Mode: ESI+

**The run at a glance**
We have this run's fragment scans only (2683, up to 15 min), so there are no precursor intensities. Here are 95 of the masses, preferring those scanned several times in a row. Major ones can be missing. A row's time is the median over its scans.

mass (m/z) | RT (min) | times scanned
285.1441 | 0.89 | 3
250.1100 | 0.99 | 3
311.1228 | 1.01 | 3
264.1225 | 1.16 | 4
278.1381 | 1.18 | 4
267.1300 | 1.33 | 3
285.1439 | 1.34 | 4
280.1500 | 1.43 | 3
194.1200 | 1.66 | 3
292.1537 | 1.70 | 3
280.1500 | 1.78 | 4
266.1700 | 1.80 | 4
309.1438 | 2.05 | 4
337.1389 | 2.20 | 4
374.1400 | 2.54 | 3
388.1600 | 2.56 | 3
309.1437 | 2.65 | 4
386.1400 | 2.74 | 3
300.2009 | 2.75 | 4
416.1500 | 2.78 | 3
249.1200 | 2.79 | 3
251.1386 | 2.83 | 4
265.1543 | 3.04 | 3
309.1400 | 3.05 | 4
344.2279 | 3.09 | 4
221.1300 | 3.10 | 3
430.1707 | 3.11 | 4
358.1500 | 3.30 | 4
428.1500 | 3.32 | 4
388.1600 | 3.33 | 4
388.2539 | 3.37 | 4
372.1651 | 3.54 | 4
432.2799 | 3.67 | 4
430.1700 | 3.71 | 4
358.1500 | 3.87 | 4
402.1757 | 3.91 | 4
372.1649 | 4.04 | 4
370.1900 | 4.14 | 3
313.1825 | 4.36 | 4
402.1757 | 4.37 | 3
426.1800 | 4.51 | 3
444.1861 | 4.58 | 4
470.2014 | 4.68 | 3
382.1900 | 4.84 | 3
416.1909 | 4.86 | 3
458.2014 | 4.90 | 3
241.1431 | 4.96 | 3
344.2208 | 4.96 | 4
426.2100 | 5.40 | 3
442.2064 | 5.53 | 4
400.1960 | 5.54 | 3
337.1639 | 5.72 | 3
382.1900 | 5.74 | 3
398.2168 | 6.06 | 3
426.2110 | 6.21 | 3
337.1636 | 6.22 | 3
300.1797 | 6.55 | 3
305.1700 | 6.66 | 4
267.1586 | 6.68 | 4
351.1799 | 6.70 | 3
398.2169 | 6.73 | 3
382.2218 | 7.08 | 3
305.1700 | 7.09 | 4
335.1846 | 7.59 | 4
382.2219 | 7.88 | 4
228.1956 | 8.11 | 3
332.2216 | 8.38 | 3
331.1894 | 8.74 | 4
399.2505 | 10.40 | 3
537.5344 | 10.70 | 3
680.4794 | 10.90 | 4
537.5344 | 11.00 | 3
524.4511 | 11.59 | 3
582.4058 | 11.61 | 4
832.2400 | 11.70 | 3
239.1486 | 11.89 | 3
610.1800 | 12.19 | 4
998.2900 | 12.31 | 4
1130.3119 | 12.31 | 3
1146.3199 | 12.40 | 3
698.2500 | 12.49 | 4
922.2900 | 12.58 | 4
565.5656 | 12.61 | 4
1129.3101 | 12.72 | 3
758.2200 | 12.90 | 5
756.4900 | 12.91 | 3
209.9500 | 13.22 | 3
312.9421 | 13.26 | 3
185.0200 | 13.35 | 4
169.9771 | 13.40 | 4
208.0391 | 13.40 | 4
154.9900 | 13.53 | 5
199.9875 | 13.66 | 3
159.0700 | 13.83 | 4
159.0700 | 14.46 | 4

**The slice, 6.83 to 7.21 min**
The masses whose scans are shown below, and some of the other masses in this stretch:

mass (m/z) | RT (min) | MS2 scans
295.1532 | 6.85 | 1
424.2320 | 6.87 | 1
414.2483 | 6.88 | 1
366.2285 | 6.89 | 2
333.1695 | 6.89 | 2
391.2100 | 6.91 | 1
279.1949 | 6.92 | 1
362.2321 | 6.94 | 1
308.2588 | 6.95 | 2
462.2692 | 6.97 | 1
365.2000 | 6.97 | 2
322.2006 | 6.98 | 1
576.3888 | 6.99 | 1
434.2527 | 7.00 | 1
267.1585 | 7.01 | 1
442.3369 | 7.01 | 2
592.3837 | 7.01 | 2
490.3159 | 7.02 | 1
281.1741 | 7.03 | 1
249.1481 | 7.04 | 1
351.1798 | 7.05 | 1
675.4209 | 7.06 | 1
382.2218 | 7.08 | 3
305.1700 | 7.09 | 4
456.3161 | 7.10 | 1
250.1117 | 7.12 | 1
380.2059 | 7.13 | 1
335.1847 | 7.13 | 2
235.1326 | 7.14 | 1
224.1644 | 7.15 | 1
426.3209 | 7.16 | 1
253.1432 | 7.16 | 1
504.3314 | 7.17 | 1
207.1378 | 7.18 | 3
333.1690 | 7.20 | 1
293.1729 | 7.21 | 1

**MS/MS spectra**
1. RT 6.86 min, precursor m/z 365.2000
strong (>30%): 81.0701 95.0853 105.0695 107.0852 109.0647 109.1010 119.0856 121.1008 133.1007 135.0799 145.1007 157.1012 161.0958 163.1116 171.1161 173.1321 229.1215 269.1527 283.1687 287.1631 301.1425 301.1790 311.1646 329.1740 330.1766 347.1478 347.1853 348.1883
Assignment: Likely calcium adduct ion: CaC16H36NO3Cl+. A better scan would help confirm this.

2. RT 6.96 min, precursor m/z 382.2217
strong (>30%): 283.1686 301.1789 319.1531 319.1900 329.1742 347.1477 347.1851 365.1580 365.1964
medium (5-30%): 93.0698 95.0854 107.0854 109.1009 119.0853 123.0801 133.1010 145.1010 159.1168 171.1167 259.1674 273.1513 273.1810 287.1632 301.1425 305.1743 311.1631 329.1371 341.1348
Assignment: Likely formula C20H28O6 ([M+NH4]+, ion C20H32NO6+).
Annotated peaks: m/z 93.0698 C7H9+; m/z 95.0854 C7H11+; m/z 107.0854 C8H11+; m/z 109.1009 C8H13+; m/z 119.0853 C9H11+; m/z 123.0801 C8H11O+; m/z 159.1168 C12H15+; m/z 171.1167 C13H15+; m/z 283.1686 C19H23O2+; m/z 287.1632 C18H23O3+; m/z 301.1425 C18H21O4+; m/z 301.1789 C19H25O3+; m/z 305.1743 C18H25O4+; m/z 311.1631 C20H23O3+; m/z 319.1531 C18H23O5+; m/z 319.1900 C19H27O4+; m/z 329.1742 C20H25O4+; m/z 347.1851 C20H27O5+; m/z 365.1964 C20H29O6+

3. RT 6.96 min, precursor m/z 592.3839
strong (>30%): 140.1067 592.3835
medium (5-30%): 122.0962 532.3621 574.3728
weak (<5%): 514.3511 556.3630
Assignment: Ion formula C33H54NO8+; adduct and structure open.
Annotated peaks: m/z 122.0962 C8H12N+; m/z 140.1067 C8H14NO+; m/z 532.3621 C31H50NO6+; m/z 574.3728 C33H52NO7+; m/z 592.3835 C33H54NO8+ (precursor)

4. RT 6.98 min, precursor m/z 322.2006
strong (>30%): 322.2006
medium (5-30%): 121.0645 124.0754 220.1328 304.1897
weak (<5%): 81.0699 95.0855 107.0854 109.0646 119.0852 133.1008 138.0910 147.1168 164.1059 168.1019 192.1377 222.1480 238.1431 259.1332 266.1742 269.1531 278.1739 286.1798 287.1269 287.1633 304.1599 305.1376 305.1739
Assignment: Ion formula C18H28NO4+; adduct and structure open.
Annotated peaks: m/z 81.0699 C6H9+; m/z 95.0855 C7H11+; m/z 107.0854 C8H11+; m/z 109.0646 C7H9O+; m/z 119.0852 C9H11+; m/z 121.0645 C8H9O+; m/z 124.0754 C7H10NO+; m/z 138.0910 C8H12NO+; m/z 147.1168 C11H15+; m/z 164.1059 C10H14NO+; m/z 168.1019 C9H14NO2+; m/z 192.1377 C12H18NO+; m/z 220.1328 C13H18NO2+; m/z 222.1480 C13H20NO2+; m/z 238.1431 C13H20NO3+; m/z 259.1332 C16H19O3+; m/z 266.1742 C15H24NO3+; m/z 269.1531 C18H21O2+; m/z 278.1739 C16H24NO3+; m/z 286.1798 C18H24NO2+; m/z 287.1633 C18H23O3+; m/z 304.1897 C18H26NO3+; m/z 305.1739 C18H25O4+; m/z 322.2006 C18H28NO4+ (precursor)

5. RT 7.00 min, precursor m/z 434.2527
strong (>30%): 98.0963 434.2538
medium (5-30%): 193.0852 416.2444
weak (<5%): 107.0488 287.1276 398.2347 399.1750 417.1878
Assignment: Likely formula C24H35NO6 ([M+H]+, ion C24H36NO6+).
Structure candidates for C24H35NO6 [M+H]+, most likely first: CC1=CC2OC(=O)C(CN3CCCCC3)C2C(OC(=O)C(C)C)CC(C)(O)C=CC1=O, p=0.11; not listed, p=0.89
Annotated peaks: m/z 98.0963 C6H12N+; m/z 193.0852 C11H13O3+; m/z 287.1276 C17H19O4+; m/z 434.2538 C24H36NO6+ (precursor)

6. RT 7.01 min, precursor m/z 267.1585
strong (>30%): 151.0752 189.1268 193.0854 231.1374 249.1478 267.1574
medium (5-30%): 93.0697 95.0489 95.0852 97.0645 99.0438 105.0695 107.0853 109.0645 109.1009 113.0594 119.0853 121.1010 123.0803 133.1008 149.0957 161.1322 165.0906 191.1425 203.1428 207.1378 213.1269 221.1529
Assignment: Ion formula C15H23O4+; adduct and structure open. Class: Prenol lipids.
Annotated peaks: m/z 93.0697 C7H9+; m/z 95.0489 C6H7O+; m/z 95.0852 C7H11+; m/z 97.0645 C6H9O+; m/z 99.0438 C5H7O2+; m/z 105.0695 C8H9+; m/z 107.0853 C8H11+; m/z 109.0645 C7H9O+; m/z 109.1009 C8H13+; m/z 113.0594 C6H9O2+; m/z 119.0853 C9H11+; m/z 123.0803 C8H11O+; m/z 149.0957 C10H13O+; m/z 151.0752 C9H11O2+; m/z 161.1322 C12H17+; m/z 165.0906 C10H13O2+; m/z 189.1268 C13H17O+; m/z 191.1425 C13H19O+; m/z 193.0854 C11H13O3+; m/z 203.1428 C14H19O+; m/z 207.1378 C13H19O2+; m/z 213.1269 C15H17O+; m/z 221.1529 C14H21O2+; m/z 231.1374 C15H19O2+; m/z 249.1478 C15H21O3+; m/z 267.1574 C15H23O4+ (precursor)

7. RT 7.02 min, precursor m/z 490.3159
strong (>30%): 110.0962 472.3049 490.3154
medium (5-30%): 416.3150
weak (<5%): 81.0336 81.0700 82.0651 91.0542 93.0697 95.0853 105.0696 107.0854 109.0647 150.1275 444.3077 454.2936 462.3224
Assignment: Ion formula C28H44NO6+; adduct and structure open.
Annotated peaks: m/z 93.0697 C7H9+; m/z 110.0962 C7H12N+; m/z 416.3150 C26H42NO3+; m/z 472.3049 C28H42NO5+; m/z 490.3154 C28H44NO6+ (precursor)

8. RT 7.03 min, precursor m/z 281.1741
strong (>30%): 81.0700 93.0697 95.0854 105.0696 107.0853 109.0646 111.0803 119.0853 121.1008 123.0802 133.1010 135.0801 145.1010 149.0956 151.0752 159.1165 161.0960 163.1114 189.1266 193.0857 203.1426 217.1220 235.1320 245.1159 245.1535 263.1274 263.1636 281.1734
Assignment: Ion formula C16H25O4+; adduct and structure open.
Annotated peaks: m/z 81.0700 C6H9+; m/z 93.0697 C7H9+; m/z 95.0854 C7H11+; m/z 105.0696 C8H9+; m/z 107.0853 C8H11+; m/z 109.0646 C7H9O+; m/z 111.0803 C7H11O+; m/z 119.0853 C9H11+; m/z 123.0802 C8H11O+; m/z 135.0801 C9H11O+; m/z 149.0956 C10H13O+; m/z 151.0752 C9H11O2+; m/z 159.1165 C12H15+; m/z 161.0960 C11H13O+; m/z 163.1114 C11H15O+; m/z 189.1266 C13H17O+; m/z 193.0857 C11H13O3+; m/z 203.1426 C14H19O+; m/z 217.1220 C14H17O2+; m/z 235.1320 C14H19O3+; m/z 245.1535 C16H21O2+; m/z 263.1636 C16H23O3+; m/z 281.1734 C16H25O4+ (precursor)

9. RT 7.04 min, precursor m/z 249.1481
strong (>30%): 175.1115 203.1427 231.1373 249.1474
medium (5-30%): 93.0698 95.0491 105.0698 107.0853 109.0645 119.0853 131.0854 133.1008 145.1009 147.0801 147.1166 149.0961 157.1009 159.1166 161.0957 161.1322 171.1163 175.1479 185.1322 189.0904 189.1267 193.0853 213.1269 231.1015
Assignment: Ion formula C15H21O3+; adduct and structure open. Class: Prenol lipids.
Annotated peaks: m/z 93.0698 C7H9+; m/z 95.0491 C6H7O+; m/z 105.0698 C8H9+; m/z 107.0853 C8H11+; m/z 109.0645 C7H9O+; m/z 119.0853 C9H11+; m/z 131.0854 C10H11+; m/z 147.0801 C10H11O+; m/z 147.1166 C11H15+; m/z 149.0961 C10H13O+; m/z 157.1009 C12H13+; m/z 159.1166 C12H15+; m/z 161.0957 C11H13O+; m/z 161.1322 C12H17+; m/z 171.1163 C13H15+; m/z 175.1115 C12H15O+; m/z 175.1479 C13H19+; m/z 185.1322 C14H17+; m/z 189.0904 C12H13O2+; m/z 189.1267 C13H17O+; m/z 193.0853 C11H13O3+; m/z 203.1427 C14H19O+; m/z 213.1269 C15H17O+; m/z 231.1373 C15H19O2+; m/z 249.1474 C15H21O3+ (precursor)

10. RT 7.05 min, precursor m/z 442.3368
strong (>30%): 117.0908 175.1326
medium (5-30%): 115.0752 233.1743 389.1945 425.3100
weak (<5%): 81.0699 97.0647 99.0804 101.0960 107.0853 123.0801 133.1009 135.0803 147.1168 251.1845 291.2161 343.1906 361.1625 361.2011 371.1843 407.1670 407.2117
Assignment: [M+NH4]+ of C21H44O8, probably PPG (7), CC(O)COC(C)COC(C)COC(C)COC(C)COC(C)COC(C)CO. Class: Organooxygen compounds.
Structure candidates for C21H44O8 [M+NH4]+, most likely first: PPG (7), CC(O)COC(C)COC(C)COC(C)COC(C)COC(C)COC(C)CO, p=0.74; CC(O)COCC(C)OCC(C)OCC(C)OCC(C)OCC(C)OCC(C)O, p=0.04; not listed, p=0.22
Annotated peaks: m/z 99.0804 C6H11O+; m/z 115.0752 C6H11O2+; m/z 117.0908 C6H13O2+; m/z 175.1326 C9H19O3+; m/z 233.1743 C12H25O4+; m/z 425.3100 C21H45O8+

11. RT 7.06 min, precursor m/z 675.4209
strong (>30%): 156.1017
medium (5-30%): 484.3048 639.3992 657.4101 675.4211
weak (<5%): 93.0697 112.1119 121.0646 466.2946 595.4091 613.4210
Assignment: Precursor loses H2O to 657.4101. Formula candidates: C37H59N2O9+, score 0.71. The first would be C37H58N2O9 as [M+H]+. Under C37H59N2O9+: assigned product ions: 657.4101 C37H57N2O8+, 639.3992 C37H55N2O7+, 484.3048 C29H42NO5+, 156.1017 C8H14NO2+, 112.1119 C7H14N+.

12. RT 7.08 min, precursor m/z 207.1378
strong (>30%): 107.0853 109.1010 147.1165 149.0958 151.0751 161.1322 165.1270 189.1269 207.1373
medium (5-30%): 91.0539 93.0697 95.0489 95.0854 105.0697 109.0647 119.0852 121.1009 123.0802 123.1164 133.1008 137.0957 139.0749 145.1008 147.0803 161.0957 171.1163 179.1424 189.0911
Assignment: Ion formula C13H19O2+; adduct and structure open.
Annotated peaks: m/z 91.0539 C7H7+; m/z 93.0697 C7H9+; m/z 95.0489 C6H7O+; m/z 95.0854 C7H11+; m/z 105.0697 C8H9+; m/z 107.0853 C8H11+; m/z 109.0647 C7H9O+; m/z 109.1010 C8H13+; m/z 119.0852 C9H11+; m/z 123.0802 C8H11O+; m/z 123.1164 C9H15+; m/z 137.0957 C9H13O+; m/z 139.0749 C8H11O2+; m/z 147.0803 C10H11O+; m/z 147.1165 C11H15+; m/z 149.0958 C10H13O+; m/z 151.0751 C9H11O2+; m/z 161.0957 C11H13O+; m/z 161.1322 C12H17+; m/z 165.1270 C11H17O+; m/z 171.1163 C13H15+; m/z 179.1424 C12H19O+; m/z 189.1269 C13H17O+; m/z 207.1373 C13H19O2+ (precursor)

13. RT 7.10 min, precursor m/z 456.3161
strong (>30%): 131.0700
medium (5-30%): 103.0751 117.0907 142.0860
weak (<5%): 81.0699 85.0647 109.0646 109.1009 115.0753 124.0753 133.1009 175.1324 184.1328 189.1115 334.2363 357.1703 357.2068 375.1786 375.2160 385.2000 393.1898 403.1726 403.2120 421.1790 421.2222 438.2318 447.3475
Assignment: Likely formula C21H42O9 ([M+NH4]+, ion C21H46NO9+). Class: Organooxygen compounds.
Structure candidates for C21H42O9 [M+NH4]+, most likely first: CC(O)COC(C)COC(C)COC(C)COC(C)COC(C)COC(C)C(=O)O (in silico), p=0.19; CC(O)COC(C)COC(C)COC(C)COC(C)COC(C)COCCC(=O)O, p=0.08; not listed, p=0.73
Annotated peaks: m/z 103.0751 C5H11O2+; m/z 117.0907 C6H13O2+; m/z 131.0700 C6H11O3+

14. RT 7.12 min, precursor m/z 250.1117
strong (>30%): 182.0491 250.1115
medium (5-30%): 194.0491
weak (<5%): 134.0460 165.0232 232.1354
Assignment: Tentatively N-(3-methylbut-2-enyl)-2-methylsulfanyl-7H-purin-6-amine, CSc1nc(NCC=C(C)C)c2[nH]cnc2n1 (C11H15N5S, [M+H]+).
Structure candidates for C11H15N5S [M+H]+, most likely first: N-(3-methylbut-2-enyl)-2-methylsulfanyl-7H-purin-6-amine, CSc1nc(NCC=C(C)C)c2[nH]cnc2n1, p=0.61; not listed, p=0.39
Annotated peaks: m/z 182.0491 C6H8N5S+; m/z 194.0491 C7H8N5S+; m/z 250.1115 C11H16N5S+ (precursor)

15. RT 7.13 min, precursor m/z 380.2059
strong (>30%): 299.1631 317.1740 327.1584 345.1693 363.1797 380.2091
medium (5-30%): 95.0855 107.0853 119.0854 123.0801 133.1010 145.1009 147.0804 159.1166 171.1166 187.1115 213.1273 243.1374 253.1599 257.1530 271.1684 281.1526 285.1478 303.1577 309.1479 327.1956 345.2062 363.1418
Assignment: Likely formula C20H26O6 ([M+NH4]+, ion C20H30NO6+).
Annotated peaks: m/z 95.0855 C7H11+; m/z 107.0853 C8H11+; m/z 119.0854 C9H11+; m/z 123.0801 C8H11O+; m/z 147.0804 C10H11O+; m/z 159.1166 C12H15+; m/z 171.1166 C13H15+; m/z 187.1115 C13H15O+; m/z 213.1273 C15H17O+; m/z 243.1374 C16H19O2+; m/z 257.1530 C17H21O2+; m/z 271.1684 C18H23O2+; m/z 281.1526 C19H21O2+; m/z 285.1478 C18H21O3+; m/z 299.1631 C19H23O3+; m/z 303.1577 C18H23O4+; m/z 309.1479 C20H21O3+; m/z 317.1740 C19H25O4+; m/z 327.1584 C20H23O4+; m/z 345.1693 C20H25O5+; m/z 363.1797 C20H27O6+; m/z 380.2091 C20H30NO6+ (precursor)

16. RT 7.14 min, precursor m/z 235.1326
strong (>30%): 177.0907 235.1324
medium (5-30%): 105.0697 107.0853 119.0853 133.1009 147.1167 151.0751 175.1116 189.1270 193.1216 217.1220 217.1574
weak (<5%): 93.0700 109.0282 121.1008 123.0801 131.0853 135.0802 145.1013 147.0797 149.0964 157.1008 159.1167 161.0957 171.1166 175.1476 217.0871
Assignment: Ion formula C14H19O3+; adduct and structure open.
Annotated peaks: m/z 93.0700 C7H9+; m/z 105.0697 C8H9+; m/z 107.0853 C8H11+; m/z 109.0282 C6H5O2+; m/z 119.0853 C9H11+; m/z 123.0801 C8H11O+; m/z 131.0853 C10H11+; m/z 135.0802 C9H11O+; m/z 147.0797 C10H11O+; m/z 147.1167 C11H15+; m/z 149.0964 C10H13O+; m/z 151.0751 C9H11O2+; m/z 157.1008 C12H13+; m/z 159.1167 C12H15+; m/z 161.0957 C11H13O+; m/z 171.1166 C13H15+; m/z 175.1116 C12H15O+; m/z 177.0907 C11H13O2+; m/z 189.1270 C13H17O+; m/z 193.1216 C12H17O2+; m/z 217.1220 C14H17O2+; m/z 235.1324 C14H19O3+ (precursor)

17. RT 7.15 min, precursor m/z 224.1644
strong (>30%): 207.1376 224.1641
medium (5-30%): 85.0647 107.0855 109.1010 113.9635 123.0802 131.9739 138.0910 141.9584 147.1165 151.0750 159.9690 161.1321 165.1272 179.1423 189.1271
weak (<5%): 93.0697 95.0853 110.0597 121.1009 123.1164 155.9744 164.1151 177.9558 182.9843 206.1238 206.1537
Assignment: Ion formula C13H22NO2+; adduct and structure open.
Annotated peaks: m/z 85.0647 C5H9O+; m/z 93.0697 C7H9+; m/z 107.0855 C8H11+; m/z 109.1010 C8H13+; m/z 110.0597 C6H8NO+; m/z 123.0802 C8H11O+; m/z 123.1164 C9H15+; m/z 138.0910 C8H12NO+; m/z 147.1165 C11H15+; m/z 151.0750 C9H11O2+; m/z 161.1321 C12H17+; m/z 165.1272 C11H17O+; m/z 179.1423 C12H19O+; m/z 189.1271 C13H17O+; m/z 206.1537 C13H20NO+; m/z 207.1376 C13H19O2+; m/z 224.1641 C13H22NO2+ (precursor)

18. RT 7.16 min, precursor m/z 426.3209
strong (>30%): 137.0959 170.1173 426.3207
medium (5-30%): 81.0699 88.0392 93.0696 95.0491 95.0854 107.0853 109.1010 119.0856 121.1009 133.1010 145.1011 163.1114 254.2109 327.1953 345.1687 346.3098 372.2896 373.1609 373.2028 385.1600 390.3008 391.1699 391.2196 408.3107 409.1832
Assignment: Ion formula C24H44NO5+; adduct and structure open.
Annotated peaks: m/z 81.0699 C6H9+; m/z 88.0392 C3H6NO2+; m/z 93.0696 C7H9+; m/z 95.0491 C6H7O+; m/z 95.0854 C7H11+; m/z 107.0853 C8H11+; m/z 109.1010 C8H13+; m/z 119.0856 C9H11+; m/z 137.0959 C9H13O+; m/z 163.1114 C11H15O+; m/z 170.1173 C9H16NO2+; m/z 254.2109 C15H28NO2+; m/z 346.3098 C23H40NO+; m/z 372.2896 C24H38NO2+; m/z 390.3008 C24H40NO3+; m/z 408.3107 C24H42NO4+; m/z 426.3207 C24H44NO5+ (precursor)

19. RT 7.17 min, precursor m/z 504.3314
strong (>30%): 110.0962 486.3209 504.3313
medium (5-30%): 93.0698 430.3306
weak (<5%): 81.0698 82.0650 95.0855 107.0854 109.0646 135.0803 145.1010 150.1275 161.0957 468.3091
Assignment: Ion formula C29H46NO6+; adduct and structure open.
Annotated peaks: m/z 93.0698 C7H9+; m/z 110.0962 C7H12N+; m/z 430.3306 C27H44NO3+; m/z 486.3209 C29H44NO5+; m/z 504.3313 C29H46NO6+ (precursor)

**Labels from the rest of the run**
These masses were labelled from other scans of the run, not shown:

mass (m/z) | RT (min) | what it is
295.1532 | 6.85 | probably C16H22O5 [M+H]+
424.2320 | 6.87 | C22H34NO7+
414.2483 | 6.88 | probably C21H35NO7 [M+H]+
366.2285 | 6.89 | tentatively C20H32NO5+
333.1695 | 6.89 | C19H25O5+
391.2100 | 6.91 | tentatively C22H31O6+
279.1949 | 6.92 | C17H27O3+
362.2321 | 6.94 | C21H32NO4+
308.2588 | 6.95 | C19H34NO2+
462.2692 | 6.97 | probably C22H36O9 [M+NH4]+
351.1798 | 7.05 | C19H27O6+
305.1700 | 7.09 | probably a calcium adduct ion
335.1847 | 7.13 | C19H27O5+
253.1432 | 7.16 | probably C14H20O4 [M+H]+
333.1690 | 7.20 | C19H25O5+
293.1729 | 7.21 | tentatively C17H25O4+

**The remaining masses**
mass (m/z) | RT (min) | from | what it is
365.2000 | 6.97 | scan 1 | probably a calcium adduct ion
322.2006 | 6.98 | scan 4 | C18H28NO4+
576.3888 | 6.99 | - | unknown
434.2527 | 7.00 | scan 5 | probably C24H35NO6 [M+H]+
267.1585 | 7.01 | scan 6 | C15H23O4+
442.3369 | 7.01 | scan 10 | likely PPG (7), C21H44O8 [M+NH4]+, usually a lab contaminant
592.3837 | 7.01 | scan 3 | C33H54NO8+
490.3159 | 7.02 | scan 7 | C28H44NO6+
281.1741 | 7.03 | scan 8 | C16H25O4+
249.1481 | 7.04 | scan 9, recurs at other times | C15H21O3+ (perhaps background, or a peak's tail)
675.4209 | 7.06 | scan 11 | unknown
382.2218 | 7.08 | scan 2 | probably C20H28O6 [M+NH4]+
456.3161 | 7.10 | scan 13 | probably C21H42O9 [M+NH4]+
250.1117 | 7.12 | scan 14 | tentatively N-(3-methylbut-2-enyl)-2-methylsulfanyl-7H-purin-6-amine, C11H15N5S [M+H]+
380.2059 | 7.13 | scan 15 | probably C20H26O6 [M+NH4]+
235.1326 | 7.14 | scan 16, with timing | probably [M+H-H2O]+ of the molecule that gives 253.1432 (C14H20O4)
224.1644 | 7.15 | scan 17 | C13H22NO2+
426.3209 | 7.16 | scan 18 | C24H44NO5+
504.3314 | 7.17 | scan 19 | C29H46NO6+
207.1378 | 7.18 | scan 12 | C13H19O2+

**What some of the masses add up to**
- At 7.16 min, 2 masses probably come from one molecule, C14H20O4: 253.1432 [M+H]+ and 235.1326 [M+H-H2O]+.